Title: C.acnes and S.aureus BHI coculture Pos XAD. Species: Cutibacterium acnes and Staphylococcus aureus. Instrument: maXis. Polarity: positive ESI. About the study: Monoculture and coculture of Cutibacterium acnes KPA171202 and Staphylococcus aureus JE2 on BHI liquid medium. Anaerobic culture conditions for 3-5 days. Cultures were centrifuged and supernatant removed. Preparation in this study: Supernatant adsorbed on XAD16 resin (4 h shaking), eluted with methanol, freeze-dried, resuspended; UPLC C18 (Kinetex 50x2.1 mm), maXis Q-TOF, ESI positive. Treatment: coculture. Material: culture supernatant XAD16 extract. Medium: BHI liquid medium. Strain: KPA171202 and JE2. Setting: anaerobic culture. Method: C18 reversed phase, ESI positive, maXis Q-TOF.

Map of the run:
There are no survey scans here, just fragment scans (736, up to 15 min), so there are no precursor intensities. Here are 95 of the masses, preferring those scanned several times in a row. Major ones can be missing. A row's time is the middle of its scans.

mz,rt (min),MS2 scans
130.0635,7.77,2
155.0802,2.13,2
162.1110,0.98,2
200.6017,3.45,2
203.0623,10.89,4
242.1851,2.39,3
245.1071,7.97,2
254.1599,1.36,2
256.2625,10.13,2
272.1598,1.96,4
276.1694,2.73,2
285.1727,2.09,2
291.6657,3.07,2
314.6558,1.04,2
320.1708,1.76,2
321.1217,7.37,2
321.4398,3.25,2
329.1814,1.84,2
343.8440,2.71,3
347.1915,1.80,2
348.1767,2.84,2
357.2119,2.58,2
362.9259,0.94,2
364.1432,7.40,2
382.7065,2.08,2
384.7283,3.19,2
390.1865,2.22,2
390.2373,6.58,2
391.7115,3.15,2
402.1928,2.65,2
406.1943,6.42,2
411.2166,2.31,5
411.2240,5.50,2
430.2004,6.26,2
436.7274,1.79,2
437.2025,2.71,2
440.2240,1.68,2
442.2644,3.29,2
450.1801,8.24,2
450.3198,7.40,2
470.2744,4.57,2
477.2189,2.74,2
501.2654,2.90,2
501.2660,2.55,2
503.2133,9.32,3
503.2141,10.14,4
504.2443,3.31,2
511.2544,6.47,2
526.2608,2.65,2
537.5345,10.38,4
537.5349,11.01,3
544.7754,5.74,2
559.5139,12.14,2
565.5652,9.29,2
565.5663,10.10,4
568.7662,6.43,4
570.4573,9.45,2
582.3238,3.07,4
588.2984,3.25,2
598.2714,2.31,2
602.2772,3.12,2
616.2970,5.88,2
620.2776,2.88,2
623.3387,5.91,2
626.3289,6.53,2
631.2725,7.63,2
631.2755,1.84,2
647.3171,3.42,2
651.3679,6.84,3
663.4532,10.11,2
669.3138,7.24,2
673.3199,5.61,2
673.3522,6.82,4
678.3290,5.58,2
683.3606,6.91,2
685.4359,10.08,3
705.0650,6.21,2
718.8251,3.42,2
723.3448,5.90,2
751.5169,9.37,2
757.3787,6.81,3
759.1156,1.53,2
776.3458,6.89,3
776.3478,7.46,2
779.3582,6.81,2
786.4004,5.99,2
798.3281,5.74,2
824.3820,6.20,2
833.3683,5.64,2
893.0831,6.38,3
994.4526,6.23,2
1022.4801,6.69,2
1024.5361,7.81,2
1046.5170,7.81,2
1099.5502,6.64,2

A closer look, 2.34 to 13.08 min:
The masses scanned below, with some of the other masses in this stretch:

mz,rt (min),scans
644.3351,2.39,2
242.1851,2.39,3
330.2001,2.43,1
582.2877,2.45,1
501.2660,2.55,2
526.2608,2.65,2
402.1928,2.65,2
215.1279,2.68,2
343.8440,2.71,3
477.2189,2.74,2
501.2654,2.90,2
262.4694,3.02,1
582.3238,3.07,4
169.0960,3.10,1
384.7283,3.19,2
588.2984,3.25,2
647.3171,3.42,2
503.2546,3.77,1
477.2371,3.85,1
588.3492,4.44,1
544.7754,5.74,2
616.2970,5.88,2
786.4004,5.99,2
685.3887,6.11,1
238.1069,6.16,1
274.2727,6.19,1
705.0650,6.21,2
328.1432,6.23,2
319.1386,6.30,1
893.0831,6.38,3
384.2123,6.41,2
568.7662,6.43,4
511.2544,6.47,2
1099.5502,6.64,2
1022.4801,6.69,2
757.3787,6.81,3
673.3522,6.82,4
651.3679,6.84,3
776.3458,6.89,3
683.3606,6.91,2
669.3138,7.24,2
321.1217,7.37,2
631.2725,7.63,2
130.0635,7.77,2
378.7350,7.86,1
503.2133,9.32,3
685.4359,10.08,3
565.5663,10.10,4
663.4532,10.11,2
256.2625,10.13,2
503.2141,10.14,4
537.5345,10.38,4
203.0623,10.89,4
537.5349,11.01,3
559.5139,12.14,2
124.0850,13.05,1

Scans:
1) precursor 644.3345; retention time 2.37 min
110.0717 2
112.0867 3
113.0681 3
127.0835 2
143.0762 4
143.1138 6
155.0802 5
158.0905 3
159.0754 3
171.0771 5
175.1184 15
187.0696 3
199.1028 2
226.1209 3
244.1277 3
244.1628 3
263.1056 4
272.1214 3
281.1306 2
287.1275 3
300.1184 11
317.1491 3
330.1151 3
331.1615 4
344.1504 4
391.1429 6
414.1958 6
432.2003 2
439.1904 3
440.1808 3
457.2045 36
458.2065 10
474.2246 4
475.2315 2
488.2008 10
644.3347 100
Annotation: Ion C26H46N9O10+, likely [M+H]+ of C26H45N9O10; structure open. Estimated probability 0.79.
Annotated peaks: 644.3347 C26H46N9O10+ (precursor) | 414.1958 C17H28N5O7+ | 244.1277 C10H18N3O4+ | 226.1209 C15H16NO+ | 199.1028 C4H15N4O5+ | 175.1184 C6H15N4O2+ | 159.0754 C6H11N2O3+ | 155.0802 C7H11N2O2+ | 112.0867 C5H10N3+ | 110.0717 C5H8N3+

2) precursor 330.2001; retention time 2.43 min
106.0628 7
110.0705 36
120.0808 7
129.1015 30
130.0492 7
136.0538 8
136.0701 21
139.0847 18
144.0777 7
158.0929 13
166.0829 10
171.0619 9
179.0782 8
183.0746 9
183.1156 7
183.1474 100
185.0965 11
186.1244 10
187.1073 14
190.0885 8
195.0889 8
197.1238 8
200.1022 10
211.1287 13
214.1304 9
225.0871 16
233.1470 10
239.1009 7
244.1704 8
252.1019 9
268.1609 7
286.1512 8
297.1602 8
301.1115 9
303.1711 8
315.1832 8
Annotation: Ion C15H28N3O5+, likely [M+H]+ of C15H27N3O5; structure open. A better scan would help confirm this. Estimated probability 0.74.
Structure candidates for C15H27N3O5 [M+H]+, most likely first: Pro-Ile-Thr, CCC(C)C(NC(=O)C1CCCN1)C(=O)NC(C(=O)O)C(C)O (0.10) | none of these (0.90)
Annotated peaks: 211.1287 C7H19N2O5+ | 200.1022 C8H14N3O3+ | 187.1073 C8H15N2O3+ | 185.0965 C13H13O+ | 183.1474 C10H19N2O+ | 183.1156 C14H15+ | 130.0492 C5H8NO3+ | 129.1015 C6H13N2O+ | 120.0808 C8H10N+ | 110.0705 C5H8N3+

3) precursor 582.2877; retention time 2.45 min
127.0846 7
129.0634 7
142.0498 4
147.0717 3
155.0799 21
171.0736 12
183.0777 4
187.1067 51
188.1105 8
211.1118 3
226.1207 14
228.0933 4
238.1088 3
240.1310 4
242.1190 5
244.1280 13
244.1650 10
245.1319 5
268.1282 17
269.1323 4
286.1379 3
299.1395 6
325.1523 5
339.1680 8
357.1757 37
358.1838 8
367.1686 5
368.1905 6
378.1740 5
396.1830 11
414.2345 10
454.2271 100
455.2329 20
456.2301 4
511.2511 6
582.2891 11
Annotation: Ion C25H40N7O9+, likely [M+H]+ of C25H39N7O9; structure open. Estimated probability 0.75.
Structure candidates for C25H39N7O9 [M+H]+, most likely first: CC(N)C(=O)NCC(=O)N1CCCC1C(=O)N1CC(O)CC1C(=O)NCC(=O)N1CCCC1C(=O)NC(C)C(=O)O (in silico) (0.16) | none of these (0.84)
Annotated peaks: 582.2891 C25H40N7O9+ (precursor) | 511.2511 C22H35N6O8+ | 454.2271 C20H32N5O7+ | 414.2345 C18H32N5O6+ | 396.1830 C12H26N7O8+ | 367.1686 C14H27N2O9+ | 357.1757 C15H25N4O6+ | 339.1680 C20H23N2O3+ | 299.1395 C17H19N2O3+ | 244.1650 C11H22N3O3+ | 244.1280 C10H18N3O4+ | 187.1067 C8H15N2O3+ | 171.0736 C5H9N5O2+• | 155.0799 C5H9N5O+• | 142.0498 C6H8NO3+

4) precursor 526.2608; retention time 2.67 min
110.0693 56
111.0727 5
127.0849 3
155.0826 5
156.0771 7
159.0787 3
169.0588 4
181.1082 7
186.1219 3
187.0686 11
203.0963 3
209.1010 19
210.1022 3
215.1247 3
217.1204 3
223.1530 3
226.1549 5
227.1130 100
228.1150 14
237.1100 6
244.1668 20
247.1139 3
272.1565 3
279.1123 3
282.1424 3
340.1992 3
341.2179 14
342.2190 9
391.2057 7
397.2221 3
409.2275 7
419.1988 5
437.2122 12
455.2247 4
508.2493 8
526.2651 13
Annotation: Tentatively CC(C)CC(NC(=O)CNC(=O)C(N)CCC(=O)O)C(=O)NC(Cc1cnc[nH]1)C(=O)NC(C)C(=O)O or a related isomer (C22H35N7O8, [M+H]+). Estimated probability 0.52.
Structure candidates for C22H35N7O8 [M+H]+, most likely first: CC(C)CC(NC(=O)CNC(=O)C(N)CCC(=O)O)C(=O)NC(Cc1cnc[nH]1)C(=O)NC(C)C(=O)O (0.24) | CCC(C)C(NC(=O)CNC(=O)C(N)CCC(=O)O)C(=O)NC(Cc1cnc[nH]1)C(=O)NC(C)C(=O)O (in silico) (0.03) | none of these (0.73)
Annotated peaks: 526.2651 C22H36N7O8+ (precursor) | 508.2493 C22H34N7O7+ | 437.2122 C19H29N6O6+ | 409.2275 C16H33N4O8+ | 226.1549 C11H20N3O2+ | 209.1010 C8H17O6+ | 187.0686 C5H9N5O3+• | 181.1082 C8H13N4O+ | 156.0771 C6H10N3O2+

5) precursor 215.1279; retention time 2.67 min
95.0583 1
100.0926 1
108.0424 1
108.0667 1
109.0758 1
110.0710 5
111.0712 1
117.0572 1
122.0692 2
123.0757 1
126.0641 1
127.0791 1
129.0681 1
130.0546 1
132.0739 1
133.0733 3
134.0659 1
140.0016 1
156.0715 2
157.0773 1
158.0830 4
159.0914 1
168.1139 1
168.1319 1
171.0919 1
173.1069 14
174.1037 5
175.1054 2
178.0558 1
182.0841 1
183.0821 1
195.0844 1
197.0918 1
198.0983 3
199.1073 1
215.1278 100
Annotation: The ion is C12H15N4+. A better scan would help confirm this. Estimated probability 0.98.
Annotated peaks: 215.1278 C12H15N4+ (precursor) | 173.1069 C11H13N2+ | 171.0919 C11H11N2+ | 159.0914 C10H11N2+ | 158.0830 C10H10N2+• | 110.0710 C5H8N3+ | 109.0758 C6H9N2+

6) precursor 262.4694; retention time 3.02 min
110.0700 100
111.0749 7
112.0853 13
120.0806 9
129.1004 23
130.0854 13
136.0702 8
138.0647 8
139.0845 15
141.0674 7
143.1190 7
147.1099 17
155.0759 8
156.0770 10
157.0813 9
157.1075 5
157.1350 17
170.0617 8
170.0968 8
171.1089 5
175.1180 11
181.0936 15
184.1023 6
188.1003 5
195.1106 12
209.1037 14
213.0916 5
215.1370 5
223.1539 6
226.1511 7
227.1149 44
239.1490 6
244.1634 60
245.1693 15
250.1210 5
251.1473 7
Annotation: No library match. Formula: undetermined.

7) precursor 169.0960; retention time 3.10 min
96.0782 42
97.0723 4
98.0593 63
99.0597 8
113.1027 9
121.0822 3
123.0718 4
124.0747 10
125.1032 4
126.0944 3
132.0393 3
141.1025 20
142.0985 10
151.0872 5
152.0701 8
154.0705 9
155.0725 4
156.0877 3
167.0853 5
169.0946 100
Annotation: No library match. Formula: undetermined. Neutral losses: NH3 to 152.0701, CH3NO to 124.0747. By mass alone: 141.1025 C7H13N2O+.

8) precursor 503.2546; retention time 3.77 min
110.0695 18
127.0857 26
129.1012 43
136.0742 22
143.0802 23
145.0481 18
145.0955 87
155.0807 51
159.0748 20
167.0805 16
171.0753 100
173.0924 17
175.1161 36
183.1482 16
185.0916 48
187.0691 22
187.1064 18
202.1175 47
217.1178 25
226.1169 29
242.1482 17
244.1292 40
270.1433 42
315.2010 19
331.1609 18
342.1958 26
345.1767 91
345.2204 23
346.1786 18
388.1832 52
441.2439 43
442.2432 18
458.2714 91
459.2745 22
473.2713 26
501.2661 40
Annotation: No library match. Formula: undetermined. By mass alone: 171.0753 C7H11N2O3+, 143.0802 C6H11N2O2+.

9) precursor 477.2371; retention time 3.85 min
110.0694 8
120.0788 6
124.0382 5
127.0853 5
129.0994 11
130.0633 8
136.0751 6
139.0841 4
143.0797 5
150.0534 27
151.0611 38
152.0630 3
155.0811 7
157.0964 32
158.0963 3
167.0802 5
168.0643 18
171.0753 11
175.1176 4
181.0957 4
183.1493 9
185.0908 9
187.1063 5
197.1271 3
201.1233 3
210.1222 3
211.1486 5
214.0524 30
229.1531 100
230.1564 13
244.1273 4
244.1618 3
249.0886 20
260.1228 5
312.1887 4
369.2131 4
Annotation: Ion C20H37N4O7S+, likely [M+H]+ of C20H36N4O7S; structure open. Estimated probability 0.85.
Annotated peaks: 260.1228 C10H18N3O5+ | 229.1531 C11H21N2O3+ | 214.0524 C9H12NO3S+ | 211.1486 C16H19+ | 187.1063 C8H15N2O3+ | 185.0908 C8H13N2O3+ | 183.1493 C10H19N2O+ | 175.1176 C6H15N4O2+ | 171.0753 C7H11N2O3+ | 168.0643 C8H10NO3+ | 167.0802 C8H11N2O2+ | 157.0964 C7H13N2O2+ | 155.0811 C7H11N2O2+ | 151.0611 C6H7N4O+ | 136.0751 C8H10NO+ | 127.0853 C6H11N2O+ | 124.0382 C6H6NO2+

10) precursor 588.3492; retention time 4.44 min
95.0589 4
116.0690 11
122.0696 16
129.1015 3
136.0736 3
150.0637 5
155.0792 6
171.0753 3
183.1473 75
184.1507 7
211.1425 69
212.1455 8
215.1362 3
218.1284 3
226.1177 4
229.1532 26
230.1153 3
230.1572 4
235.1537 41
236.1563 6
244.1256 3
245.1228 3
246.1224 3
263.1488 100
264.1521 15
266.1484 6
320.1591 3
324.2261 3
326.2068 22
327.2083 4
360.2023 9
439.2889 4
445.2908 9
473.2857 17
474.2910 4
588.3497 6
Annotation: Ion formula probably C29H46N7O6+. Estimated probability 0.72.
Annotated peaks: 588.3497 C29H46N7O6+ (precursor) | 439.2889 C22H39N4O5+ | 360.2023 C18H26N5O3+ | 266.1484 C13H20N3O3+ | 229.1532 C11H21N2O3+ | 211.1425 C11H19N2O2+

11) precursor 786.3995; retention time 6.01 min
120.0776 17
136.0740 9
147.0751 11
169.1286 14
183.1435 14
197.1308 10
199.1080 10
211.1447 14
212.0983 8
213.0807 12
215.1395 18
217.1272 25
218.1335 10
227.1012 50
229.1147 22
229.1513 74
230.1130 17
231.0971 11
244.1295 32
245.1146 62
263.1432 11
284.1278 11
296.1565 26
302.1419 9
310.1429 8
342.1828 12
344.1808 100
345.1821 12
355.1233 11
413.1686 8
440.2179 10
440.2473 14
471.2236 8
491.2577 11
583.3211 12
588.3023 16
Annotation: Ion C38H56N7O11+, likely [M+H]+ of C38H55N7O11; structure open. A better scan would help confirm this. Estimated probability 0.75.
Annotated peaks: 310.1429 C19H20NO3+ | 296.1565 C9H22N5O6+ | 284.1278 C17H18NO3+ | 263.1432 C19H19O+ | 245.1146 C11H13N6O+ | 229.1147 C5H17N4O6+ | 227.1012 C10H15N2O4+ | 215.1395 C10H19N2O3+ | 211.1447 C11H19N2O2+ | 199.1080 C9H15N2O3+ | 197.1308 C15H17+ | 147.0751 C5H11N2O3+

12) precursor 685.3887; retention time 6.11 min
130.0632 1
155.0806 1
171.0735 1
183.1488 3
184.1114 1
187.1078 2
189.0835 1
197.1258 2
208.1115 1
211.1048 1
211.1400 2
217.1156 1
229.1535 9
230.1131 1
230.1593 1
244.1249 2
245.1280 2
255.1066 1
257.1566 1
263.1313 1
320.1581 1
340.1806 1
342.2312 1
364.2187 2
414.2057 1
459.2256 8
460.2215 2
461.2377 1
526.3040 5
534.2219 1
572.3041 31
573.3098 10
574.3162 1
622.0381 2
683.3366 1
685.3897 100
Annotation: Ion C33H54N6NaO8+, likely [M+Na]+ of C33H54N6O8; structure open. Estimated probability 0.91. Likely class: Polypeptides. This ion alone may not settle the call.
Annotated peaks: 685.3897 C33H54N6NaO8+ (precursor) | 574.3162 C27H45N5NaO7+ | 263.1313 C7H20N4NaO5+ | 229.1535 C11H21N2O3+ | 197.1258 C8H18N2NaO2+ | 189.0835 C5H14N2NaO4+ | 183.1488 C10H19N2O+

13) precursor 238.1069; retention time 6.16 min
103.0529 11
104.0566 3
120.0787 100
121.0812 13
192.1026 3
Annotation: The ion is C12H16NO4+. Estimated probability 1.00.
Annotated peaks: 103.0529 C8H7+

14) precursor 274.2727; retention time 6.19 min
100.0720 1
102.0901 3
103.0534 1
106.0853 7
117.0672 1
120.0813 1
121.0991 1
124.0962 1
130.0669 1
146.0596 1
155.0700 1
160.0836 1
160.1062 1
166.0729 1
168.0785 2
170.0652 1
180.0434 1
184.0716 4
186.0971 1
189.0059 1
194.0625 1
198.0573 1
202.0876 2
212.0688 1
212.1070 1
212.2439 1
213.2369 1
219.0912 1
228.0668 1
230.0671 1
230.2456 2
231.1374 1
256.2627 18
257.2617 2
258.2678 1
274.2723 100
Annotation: The ion is C16H36NO2+. Estimated probability 1.00.
Annotated peaks: 274.2723 C16H36NO2+ (precursor) | 256.2627 C16H34NO+ | 230.2456 C14H32NO+

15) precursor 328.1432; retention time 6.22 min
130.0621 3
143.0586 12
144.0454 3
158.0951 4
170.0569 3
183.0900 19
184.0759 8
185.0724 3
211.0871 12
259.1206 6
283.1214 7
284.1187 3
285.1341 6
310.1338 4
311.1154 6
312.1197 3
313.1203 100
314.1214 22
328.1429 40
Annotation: Ion C21H18N3O+, likely [M+H]+ of C21H17N3O; structure open. Estimated probability 0.97.
Structure candidates for C21H17N3O [M+H]+, most likely first: CC1(c2c[nH]c3ccccc23)C=C(O)C(c2c[nH]c3ccccc23)=N1 (in silico) (0.08) | CC1N=C(c2c[nH]c3ccccc23)C=C1c1c(O)[nH]c2ccccc12 (in silico) (0.04) | CC1(c2c[nH]c3ccccc23)CC(c2c[nH]c3ccccc23)=NC1=O (in silico) (0.04) | none of these (0.84)
Annotated peaks: 328.1429 C21H18N3O+ (precursor) | 313.1203 C20H15N3O+• | 311.1154 C21H15N2O+ | 283.1214 C20H15N2+ | 259.1206 C18H15N2+ | 211.0871 C13H11N2O+ | 184.0759 C12H10NO+ | 183.0900 C12H11N2+ | 158.0951 C11H12N+

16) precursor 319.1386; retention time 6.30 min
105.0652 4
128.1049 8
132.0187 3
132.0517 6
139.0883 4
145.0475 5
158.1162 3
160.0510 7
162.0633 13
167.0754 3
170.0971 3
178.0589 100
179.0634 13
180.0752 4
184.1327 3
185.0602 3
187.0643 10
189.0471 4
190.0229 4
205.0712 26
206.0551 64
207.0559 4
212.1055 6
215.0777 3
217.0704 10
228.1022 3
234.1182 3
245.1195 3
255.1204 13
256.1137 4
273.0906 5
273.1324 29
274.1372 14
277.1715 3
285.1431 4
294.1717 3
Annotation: Ion C15H19N4O4+, likely [M+H]+ of C15H18N4O4; structure open. Estimated probability 0.95.
Annotated peaks: 273.1324 C14H17N4O2+ | 255.1204 C11H17N3O4+• | 217.0704 C10H9N4O2+ | 212.1055 C14H14NO+ | 206.0551 C9H8N3O3+ | 205.0712 C9H9N4O2+ | 180.0752 C8H10N3O2+

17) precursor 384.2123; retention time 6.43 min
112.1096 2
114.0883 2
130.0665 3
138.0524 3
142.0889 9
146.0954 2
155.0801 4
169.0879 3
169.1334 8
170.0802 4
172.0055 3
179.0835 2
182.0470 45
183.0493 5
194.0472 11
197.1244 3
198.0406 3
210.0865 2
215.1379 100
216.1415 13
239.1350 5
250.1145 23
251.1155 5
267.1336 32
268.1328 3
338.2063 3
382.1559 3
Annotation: Ion C18H30N3O6+, likely [M+H]+ of C18H29N3O6; structure open. Estimated probability 0.95.
Annotated peaks: 267.1336 C13H19N2O4+ | 215.1379 C10H19N2O3+ | 182.0470 C11H6N2O+• | 169.1334 C9H17N2O+ | 155.0801 C7H11N2O2+

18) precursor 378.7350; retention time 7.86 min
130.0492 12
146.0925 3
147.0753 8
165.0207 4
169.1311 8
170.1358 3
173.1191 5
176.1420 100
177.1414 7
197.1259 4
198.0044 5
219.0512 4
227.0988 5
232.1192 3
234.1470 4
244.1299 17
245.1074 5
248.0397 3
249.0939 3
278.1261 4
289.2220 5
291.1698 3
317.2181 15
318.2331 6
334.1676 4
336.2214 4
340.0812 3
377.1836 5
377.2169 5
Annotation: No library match. Formula: undetermined. By mass alone: 147.0753 C5H11N2O3+, 130.0492 C5H8NO3+.

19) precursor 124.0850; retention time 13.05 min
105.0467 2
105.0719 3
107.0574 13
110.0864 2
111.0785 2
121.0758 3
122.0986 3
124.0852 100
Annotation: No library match. Formula: undetermined. Neutral losses: NH3 to 107.0574.

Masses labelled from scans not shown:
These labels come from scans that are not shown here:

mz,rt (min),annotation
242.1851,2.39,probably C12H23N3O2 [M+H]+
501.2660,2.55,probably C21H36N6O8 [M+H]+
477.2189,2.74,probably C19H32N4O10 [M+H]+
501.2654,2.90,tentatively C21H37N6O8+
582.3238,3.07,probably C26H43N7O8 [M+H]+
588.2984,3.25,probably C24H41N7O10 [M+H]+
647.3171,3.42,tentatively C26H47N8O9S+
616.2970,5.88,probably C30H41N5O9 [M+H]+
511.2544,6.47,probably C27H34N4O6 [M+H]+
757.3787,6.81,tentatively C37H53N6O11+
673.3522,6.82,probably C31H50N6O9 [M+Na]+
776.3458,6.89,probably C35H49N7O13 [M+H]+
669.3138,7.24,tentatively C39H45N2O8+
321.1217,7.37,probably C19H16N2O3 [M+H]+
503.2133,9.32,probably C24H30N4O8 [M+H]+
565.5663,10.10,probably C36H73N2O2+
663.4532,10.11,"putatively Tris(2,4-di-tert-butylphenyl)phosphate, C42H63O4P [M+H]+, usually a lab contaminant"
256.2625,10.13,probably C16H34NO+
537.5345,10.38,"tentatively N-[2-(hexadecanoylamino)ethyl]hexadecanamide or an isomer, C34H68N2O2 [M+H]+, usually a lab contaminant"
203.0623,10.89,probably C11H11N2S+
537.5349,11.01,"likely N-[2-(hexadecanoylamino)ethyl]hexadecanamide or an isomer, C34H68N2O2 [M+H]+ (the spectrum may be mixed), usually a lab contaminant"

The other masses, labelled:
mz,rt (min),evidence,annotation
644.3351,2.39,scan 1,probably C26H45N9O10 [M+H]+
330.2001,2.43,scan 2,probably C15H27N3O5 [M+H]+
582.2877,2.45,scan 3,probably C25H39N7O9 [M+H]+
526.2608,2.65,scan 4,"tentatively CC(C)CC(NC(=O)CNC(=O)C(N)CCC(=O)O)C(=O)NC(Cc1cnc[nH]1)C(=O)NC(C)C(=O)O or an isomer, C22H35N7O8 [M+H]+"
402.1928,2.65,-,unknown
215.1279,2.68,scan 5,probably C12H15N4+
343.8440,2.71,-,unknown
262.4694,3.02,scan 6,unknown
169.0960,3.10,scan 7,unknown
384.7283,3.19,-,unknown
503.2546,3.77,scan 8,unknown
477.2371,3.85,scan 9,probably C20H36N4O7S [M+H]+
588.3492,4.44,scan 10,tentatively C29H46N7O6+
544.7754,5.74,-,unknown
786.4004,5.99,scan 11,probably C38H55N7O11 [M+H]+
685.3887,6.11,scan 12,probably C33H54N6O8 [M+Na]+
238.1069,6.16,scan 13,C12H16NO4+
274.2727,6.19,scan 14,C16H36NO2+
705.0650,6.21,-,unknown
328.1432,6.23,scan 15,probably C21H17N3O [M+H]+
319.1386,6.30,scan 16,probably C15H18N4O4 [M+H]+
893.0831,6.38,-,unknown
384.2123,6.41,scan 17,probably C18H29N3O6 [M+H]+
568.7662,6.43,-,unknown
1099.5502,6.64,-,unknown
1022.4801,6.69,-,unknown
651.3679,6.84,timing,probably [M+H]+ of the molecule that gives 673.3522 (C31H50N6O9)
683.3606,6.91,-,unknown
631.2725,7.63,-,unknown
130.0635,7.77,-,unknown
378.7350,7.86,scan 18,unknown
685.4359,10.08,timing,"probably [M+Na]+ of the molecule that gives 663.4532 (putatively Tris(2,4-di-tert-butylphenyl)phosphate), usually a lab contaminant"
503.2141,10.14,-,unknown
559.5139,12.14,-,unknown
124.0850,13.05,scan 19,unknown

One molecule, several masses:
- At 6.82 min, 2 masses probably come from one molecule, C31H50N6O9: 673.3522 [M+Na]+ and 651.3679 [M+H]+.
- At 10.11 min, 2 masses probably come from one molecule, putatively Tris(2,4-di-tert-butylphenyl)phosphate (C42H63O4P), usually a lab contaminant: 663.4532 [M+H]+ and 685.4359 [M+Na]+.